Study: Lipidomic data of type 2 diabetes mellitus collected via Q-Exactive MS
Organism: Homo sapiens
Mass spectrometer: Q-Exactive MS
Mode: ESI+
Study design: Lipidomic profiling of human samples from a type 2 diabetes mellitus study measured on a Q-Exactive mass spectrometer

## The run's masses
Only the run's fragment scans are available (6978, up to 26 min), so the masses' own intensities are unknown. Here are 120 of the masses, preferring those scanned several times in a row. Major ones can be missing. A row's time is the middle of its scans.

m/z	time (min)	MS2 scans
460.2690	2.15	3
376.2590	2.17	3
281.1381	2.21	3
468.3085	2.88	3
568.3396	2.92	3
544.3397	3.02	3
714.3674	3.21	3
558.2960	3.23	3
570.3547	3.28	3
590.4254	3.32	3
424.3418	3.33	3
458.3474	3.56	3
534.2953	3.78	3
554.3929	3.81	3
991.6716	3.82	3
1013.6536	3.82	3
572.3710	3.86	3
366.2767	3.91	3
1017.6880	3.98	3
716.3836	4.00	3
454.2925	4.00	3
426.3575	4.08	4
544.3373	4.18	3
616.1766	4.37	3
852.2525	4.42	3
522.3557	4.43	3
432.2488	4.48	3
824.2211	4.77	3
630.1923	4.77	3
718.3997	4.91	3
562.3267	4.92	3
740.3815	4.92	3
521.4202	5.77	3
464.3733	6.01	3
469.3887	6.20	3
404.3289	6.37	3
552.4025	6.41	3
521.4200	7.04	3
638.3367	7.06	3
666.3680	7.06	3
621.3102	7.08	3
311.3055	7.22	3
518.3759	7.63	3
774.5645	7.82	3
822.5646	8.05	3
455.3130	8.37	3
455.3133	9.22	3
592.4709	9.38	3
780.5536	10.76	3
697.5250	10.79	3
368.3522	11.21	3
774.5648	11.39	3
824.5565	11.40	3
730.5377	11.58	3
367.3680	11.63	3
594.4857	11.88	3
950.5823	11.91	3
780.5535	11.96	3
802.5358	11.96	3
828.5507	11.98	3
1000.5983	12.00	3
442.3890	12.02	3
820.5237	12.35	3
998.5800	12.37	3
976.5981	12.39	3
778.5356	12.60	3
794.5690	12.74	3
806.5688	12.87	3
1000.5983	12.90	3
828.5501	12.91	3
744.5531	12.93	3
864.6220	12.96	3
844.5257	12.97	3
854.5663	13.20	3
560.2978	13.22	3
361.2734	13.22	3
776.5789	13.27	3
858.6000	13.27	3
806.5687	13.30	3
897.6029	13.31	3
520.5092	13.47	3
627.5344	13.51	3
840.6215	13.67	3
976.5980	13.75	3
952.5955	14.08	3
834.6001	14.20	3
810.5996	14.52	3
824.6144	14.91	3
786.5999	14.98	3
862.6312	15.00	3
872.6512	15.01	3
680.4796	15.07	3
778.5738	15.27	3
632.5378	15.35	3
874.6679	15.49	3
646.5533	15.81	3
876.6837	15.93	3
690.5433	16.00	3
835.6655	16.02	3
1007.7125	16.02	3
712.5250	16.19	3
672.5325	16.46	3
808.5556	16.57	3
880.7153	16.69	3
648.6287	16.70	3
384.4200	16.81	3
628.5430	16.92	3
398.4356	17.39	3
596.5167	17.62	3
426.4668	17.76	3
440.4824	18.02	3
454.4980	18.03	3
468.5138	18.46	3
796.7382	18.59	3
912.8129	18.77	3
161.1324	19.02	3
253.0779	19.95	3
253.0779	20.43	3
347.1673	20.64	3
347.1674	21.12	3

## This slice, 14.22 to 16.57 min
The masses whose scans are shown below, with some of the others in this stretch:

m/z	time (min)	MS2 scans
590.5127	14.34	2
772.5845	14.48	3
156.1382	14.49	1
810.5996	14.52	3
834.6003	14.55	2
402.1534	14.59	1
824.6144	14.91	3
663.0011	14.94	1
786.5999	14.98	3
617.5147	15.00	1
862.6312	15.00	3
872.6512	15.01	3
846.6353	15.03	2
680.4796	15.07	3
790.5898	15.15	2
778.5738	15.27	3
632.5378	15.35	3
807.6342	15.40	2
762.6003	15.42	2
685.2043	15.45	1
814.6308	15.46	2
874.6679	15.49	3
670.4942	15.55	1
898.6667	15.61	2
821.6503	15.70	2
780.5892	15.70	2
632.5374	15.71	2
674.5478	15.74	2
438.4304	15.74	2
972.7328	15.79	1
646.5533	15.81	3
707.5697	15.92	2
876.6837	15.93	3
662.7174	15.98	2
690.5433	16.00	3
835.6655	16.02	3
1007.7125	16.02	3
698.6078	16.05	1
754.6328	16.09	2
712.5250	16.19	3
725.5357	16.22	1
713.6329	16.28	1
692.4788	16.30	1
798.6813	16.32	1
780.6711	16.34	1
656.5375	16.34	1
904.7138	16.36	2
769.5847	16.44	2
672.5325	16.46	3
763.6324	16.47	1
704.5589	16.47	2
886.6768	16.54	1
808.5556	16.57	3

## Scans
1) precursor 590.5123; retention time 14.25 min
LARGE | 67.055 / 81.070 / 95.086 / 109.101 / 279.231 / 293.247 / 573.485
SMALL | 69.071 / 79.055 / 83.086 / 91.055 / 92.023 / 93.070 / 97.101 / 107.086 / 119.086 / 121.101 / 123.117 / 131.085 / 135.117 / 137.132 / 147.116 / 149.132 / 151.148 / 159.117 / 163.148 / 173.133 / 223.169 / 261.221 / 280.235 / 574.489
Ion C37H68NO4+, likely [M+NH4]+ of C37H64O4; structure open.
Peak formulas, by exact mass:
m/z 67.055 C5H7+
m/z 69.071 C5H9+
m/z 79.055 C6H7+
m/z 81.070 C6H9+
m/z 83.086 C6H11+
m/z 91.055 C7H7+
m/z 93.070 C7H9+
m/z 95.086 C7H11+
m/z 97.101 C7H13+
m/z 107.086 C8H11+
m/z 109.101 C8H13+
m/z 119.086 C9H11+
m/z 121.101 C9H13+
m/z 123.117 C9H15+
m/z 131.085 C10H11+
m/z 135.117 C10H15+
m/z 137.132 C10H17+
m/z 149.132 C11H17+
m/z 151.148 C11H19+
m/z 159.117 C12H15+
m/z 163.148 C12H19+
m/z 173.133 C13H17+
m/z 223.169 C14H23O2+

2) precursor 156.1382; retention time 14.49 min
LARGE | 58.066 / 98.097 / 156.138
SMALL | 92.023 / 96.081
[M+H]+ of C9H17NO; best candidate, uncertain: Triacetonamine, CC1(C)CC(=O)CC(C)(C)N1.
Chance of each structure for C9H17NO [M+H]+:
Triacetonamine, CC1(C)CC(=O)CC(C)(C)N1 (0.66)
none of these (0.34)
Peak formulas, by exact mass:
m/z 58.066 C3H8N+ (C6H10O lost)
m/z 96.081 C6H10N+ (C3H8O lost)
m/z 98.097 C6H12N+ (C3H6O lost)
m/z 156.138 C9H18NO+ (precursor)

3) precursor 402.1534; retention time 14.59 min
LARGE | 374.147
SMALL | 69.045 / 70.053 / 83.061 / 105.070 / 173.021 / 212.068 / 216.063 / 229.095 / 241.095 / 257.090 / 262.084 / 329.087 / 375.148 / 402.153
Fragments with one fitting formula: 105.070 C8H9+, 83.061 C4H7N2+.

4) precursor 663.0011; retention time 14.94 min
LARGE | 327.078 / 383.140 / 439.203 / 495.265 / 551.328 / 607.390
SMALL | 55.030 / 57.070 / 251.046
Fragments with one fitting formula: 57.070 C4H9+, 55.030 C2H3N2+.

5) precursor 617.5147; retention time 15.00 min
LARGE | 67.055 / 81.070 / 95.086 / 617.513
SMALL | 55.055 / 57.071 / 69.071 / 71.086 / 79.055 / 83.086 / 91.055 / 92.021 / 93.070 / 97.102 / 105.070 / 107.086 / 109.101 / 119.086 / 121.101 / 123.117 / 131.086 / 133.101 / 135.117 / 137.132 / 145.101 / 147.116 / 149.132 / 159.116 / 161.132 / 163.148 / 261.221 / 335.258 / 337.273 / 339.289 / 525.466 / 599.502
Tentative composition C39H69O5+.
Peak formulas, by exact mass:
m/z 55.055 C4H7+
m/z 57.071 C4H9+
m/z 67.055 C5H7+
m/z 69.071 C5H9+
m/z 71.086 C5H11+
m/z 79.055 C6H7+
m/z 81.070 C6H9+
m/z 83.086 C6H11+
m/z 91.055 C7H7+
m/z 93.070 C7H9+
m/z 95.086 C7H11+
m/z 97.102 C7H13+
m/z 105.070 C8H9+
m/z 107.086 C8H11+
m/z 109.101 C8H13+
m/z 119.086 C9H11+
m/z 121.101 C9H13+
m/z 123.117 C9H15+
m/z 131.086 C10H11+
m/z 133.101 C10H13+
m/z 135.117 C10H15+
m/z 137.132 C10H17+
m/z 145.101 C11H13+
m/z 147.116 C11H15+
m/z 149.132 C11H17+
m/z 159.116 C12H15+
m/z 161.132 C12H17+
m/z 163.148 C12H19+
m/z 261.221 C18H29O+
m/z 335.258 C21H35O3+
m/z 339.289 C21H39O3+
m/z 617.513 C39H69O5+ (precursor)

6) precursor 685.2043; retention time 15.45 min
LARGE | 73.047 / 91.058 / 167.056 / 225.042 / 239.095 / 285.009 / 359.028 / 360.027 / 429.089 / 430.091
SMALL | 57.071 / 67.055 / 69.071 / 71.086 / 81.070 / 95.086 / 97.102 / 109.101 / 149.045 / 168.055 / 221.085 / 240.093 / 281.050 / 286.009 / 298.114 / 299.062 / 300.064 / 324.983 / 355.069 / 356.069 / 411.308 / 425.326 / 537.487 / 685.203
Reads as siloxane background ion.

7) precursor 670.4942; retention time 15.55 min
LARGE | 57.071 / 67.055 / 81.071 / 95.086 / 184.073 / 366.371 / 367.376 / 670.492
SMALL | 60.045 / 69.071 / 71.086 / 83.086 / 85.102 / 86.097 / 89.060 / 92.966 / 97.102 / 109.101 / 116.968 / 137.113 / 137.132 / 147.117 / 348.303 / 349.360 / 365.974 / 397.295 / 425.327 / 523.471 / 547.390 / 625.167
Fragments with one fitting formula: 147.117 C11H15+, 137.132 C10H17+, 109.101 C8H13+, 97.102 C7H13+, 95.086 C7H11+, 89.060 C4H9O2+, 86.097 C5H12N+, 85.102 C6H13+, 83.086 C6H11+, 81.071 C6H9+, 71.086 C5H11+, 67.055 C5H7+, 60.045 C2H6NO+.

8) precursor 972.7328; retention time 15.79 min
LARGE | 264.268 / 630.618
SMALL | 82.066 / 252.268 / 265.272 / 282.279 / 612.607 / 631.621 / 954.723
The ion is C54H102NO13+.

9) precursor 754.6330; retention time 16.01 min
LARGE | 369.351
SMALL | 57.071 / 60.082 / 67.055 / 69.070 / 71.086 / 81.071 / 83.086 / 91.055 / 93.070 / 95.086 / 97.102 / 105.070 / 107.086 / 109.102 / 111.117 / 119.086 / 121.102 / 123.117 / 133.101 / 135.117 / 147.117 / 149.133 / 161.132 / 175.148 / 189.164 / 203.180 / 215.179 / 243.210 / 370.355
Fragments with one fitting formula: 149.133 C11H17+, 123.117 C9H15+, 121.102 C9H13+, 119.086 C9H11+, 109.102 C8H13+, 107.086 C8H11+, 97.102 C7H13+, 95.086 C7H11+, 83.086 C6H11+, 81.071 C6H9+, 71.086 C5H11+, 69.070 C5H9+.

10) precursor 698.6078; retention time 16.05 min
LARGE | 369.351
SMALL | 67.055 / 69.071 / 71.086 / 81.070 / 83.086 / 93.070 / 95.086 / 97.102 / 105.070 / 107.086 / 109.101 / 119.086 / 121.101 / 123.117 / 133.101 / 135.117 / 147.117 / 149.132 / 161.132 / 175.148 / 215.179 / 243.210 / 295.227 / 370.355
Ion C45H80NO4+, likely [M+NH4]+ of C45H76O4; structure open.

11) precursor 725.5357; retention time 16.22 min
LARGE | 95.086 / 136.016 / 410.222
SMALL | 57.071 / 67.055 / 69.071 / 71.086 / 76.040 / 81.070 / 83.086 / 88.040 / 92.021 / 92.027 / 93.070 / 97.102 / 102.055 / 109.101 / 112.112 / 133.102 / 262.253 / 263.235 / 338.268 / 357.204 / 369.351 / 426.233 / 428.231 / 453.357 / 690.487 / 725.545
Fragments with one fitting formula: 112.112 C7H14N+, 109.101 C8H13+, 95.086 C7H11+, 93.070 C7H9+, 88.040 C3H6NO2+, 83.086 C6H11+, 81.070 C6H9+, 71.086 C5H11+, 69.071 C5H9+, 67.055 C5H7+.

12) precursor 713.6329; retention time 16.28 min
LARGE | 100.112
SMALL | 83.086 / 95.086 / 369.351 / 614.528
Fragments with one fitting formula: 100.112 C6H14N+, 95.086 C7H11+, 83.086 C6H11+.

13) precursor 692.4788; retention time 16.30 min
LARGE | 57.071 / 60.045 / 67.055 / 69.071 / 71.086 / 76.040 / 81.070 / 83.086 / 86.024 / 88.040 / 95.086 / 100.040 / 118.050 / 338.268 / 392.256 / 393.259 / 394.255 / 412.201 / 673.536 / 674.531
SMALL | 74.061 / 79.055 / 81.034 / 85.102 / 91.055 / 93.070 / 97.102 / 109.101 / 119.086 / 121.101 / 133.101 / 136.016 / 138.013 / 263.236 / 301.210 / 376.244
Fragments with one fitting formula: 133.101 C10H13+, 121.101 C9H13+, 119.086 C9H11+, 118.050 C4H8NO3+, 109.101 C8H13+, 100.040 C4H6NO2+, 97.102 C7H13+, 95.086 C7H11+, 93.070 C7H9+, 91.055 C7H7+, 88.040 C3H6NO2+, 86.024 C3H4NO2+, 85.102 C6H13+, 83.086 C6H11+, 81.070 C6H9+, 81.034 C5H5O+, 79.055 C6H7+, 76.040 C2H6NO2+, 74.061 C3H8NO+, 71.086 C5H11+, 69.071 C5H9+, 67.055 C5H7+.

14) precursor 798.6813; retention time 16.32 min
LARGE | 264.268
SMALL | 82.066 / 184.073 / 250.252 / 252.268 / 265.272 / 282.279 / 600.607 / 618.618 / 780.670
The fragments point to hexosylceramide: HexCer 18:1;O2/23:0, C47H91NO8, [M+H]+.
Peak formulas, by exact mass:
m/z 82.066 C5H8N+

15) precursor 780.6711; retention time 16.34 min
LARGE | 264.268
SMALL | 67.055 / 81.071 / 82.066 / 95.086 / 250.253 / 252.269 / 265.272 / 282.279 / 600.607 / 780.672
Elutes with scan 14, and together they fit one molecule, C47H91NO8, as [M+H]+ there and [M+H-H2O]+ here. So this ion is probably C47H90NO7+.

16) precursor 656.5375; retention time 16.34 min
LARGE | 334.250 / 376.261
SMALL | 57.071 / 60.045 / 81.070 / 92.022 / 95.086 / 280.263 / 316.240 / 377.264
Fragments with one fitting formula: 95.086 C7H11+, 81.070 C6H9+, 57.071 C4H9+.

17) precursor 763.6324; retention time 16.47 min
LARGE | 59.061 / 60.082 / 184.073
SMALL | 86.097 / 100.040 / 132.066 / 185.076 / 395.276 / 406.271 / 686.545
Fragments with one fitting formula: 132.066 C5H10NO3+, 100.040 C4H6NO2+, 86.097 C5H12N+.

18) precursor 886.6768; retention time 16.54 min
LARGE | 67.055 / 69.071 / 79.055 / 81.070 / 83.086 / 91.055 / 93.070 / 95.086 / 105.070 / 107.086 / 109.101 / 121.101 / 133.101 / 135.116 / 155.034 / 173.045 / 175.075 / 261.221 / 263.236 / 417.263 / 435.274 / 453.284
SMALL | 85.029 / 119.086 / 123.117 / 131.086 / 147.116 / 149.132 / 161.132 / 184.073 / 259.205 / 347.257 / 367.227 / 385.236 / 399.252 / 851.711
Fragments with one fitting formula: 133.101 C10H13+, 131.086 C10H11+, 123.117 C9H15+, 121.101 C9H13+, 119.086 C9H11+, 109.101 C8H13+, 107.086 C8H11+, 105.070 C8H9+, 95.086 C7H11+, 93.070 C7H9+, 91.055 C7H7+, 85.029 C4H5O2+, 83.086 C6H11+, 81.070 C6H9+, 79.055 C6H7+, 69.071 C5H9+, 67.055 C5H7+. Commonly read as 91.055 (benzyl or tropylium), though other structures fit.

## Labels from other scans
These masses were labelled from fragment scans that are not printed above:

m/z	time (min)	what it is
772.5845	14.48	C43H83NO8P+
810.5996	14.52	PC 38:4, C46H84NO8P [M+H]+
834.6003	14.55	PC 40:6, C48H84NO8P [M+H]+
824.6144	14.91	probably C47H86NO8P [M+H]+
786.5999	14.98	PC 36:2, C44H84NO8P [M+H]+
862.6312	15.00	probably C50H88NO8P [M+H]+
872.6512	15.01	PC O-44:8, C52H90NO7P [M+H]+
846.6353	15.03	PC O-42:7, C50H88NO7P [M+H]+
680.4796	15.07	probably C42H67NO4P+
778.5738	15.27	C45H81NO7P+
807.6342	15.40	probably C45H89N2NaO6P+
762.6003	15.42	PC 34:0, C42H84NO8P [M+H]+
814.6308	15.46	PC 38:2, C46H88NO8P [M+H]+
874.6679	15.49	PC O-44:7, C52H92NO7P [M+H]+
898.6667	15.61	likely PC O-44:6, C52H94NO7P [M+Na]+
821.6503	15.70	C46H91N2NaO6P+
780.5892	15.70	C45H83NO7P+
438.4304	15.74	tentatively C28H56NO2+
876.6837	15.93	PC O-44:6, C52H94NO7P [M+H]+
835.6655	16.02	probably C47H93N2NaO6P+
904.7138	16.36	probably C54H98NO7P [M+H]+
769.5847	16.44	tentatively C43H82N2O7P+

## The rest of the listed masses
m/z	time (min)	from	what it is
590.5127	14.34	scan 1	probably C37H64O4 [M+NH4]+
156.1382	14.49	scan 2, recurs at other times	tentatively Triacetonamine, C9H17NO [M+H]+, usually a lab contaminant (perhaps background, or a peak's tail)
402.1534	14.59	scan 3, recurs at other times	unlabelled (perhaps background, or a peak's tail)
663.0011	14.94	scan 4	unlabelled
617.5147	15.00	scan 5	tentatively C39H69O5+
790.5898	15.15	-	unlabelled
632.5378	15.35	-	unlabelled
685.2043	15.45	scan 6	probably a siloxane background ion
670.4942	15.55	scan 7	unlabelled
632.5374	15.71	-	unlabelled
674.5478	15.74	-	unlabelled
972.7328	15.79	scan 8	probably C54H102NO13+
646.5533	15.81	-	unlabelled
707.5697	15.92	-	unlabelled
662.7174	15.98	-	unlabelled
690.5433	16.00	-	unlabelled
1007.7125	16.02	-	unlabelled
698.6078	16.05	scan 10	probably C45H76O4 [M+NH4]+
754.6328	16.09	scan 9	unlabelled
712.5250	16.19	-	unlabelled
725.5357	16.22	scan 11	unlabelled
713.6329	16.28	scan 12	unlabelled
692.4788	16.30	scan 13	unlabelled
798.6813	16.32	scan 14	HexCer 18:1;O2/23:0, C47H91NO8 [M+H]+
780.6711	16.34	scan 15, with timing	probably [M+H-H2O]+ of the molecule that gives 798.6813 (HexCer 18:1;O2/23:0)
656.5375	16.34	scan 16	unlabelled
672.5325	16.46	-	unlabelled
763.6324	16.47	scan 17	unlabelled
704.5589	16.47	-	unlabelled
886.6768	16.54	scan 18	unlabelled
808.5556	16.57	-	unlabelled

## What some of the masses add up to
- At 16.32 min, 2 masses probably come from one molecule, HexCer 18:1;O2/23:0 (C47H91NO8): 798.6813 [M+H]+ and 780.6711 [M+H-H2O]+.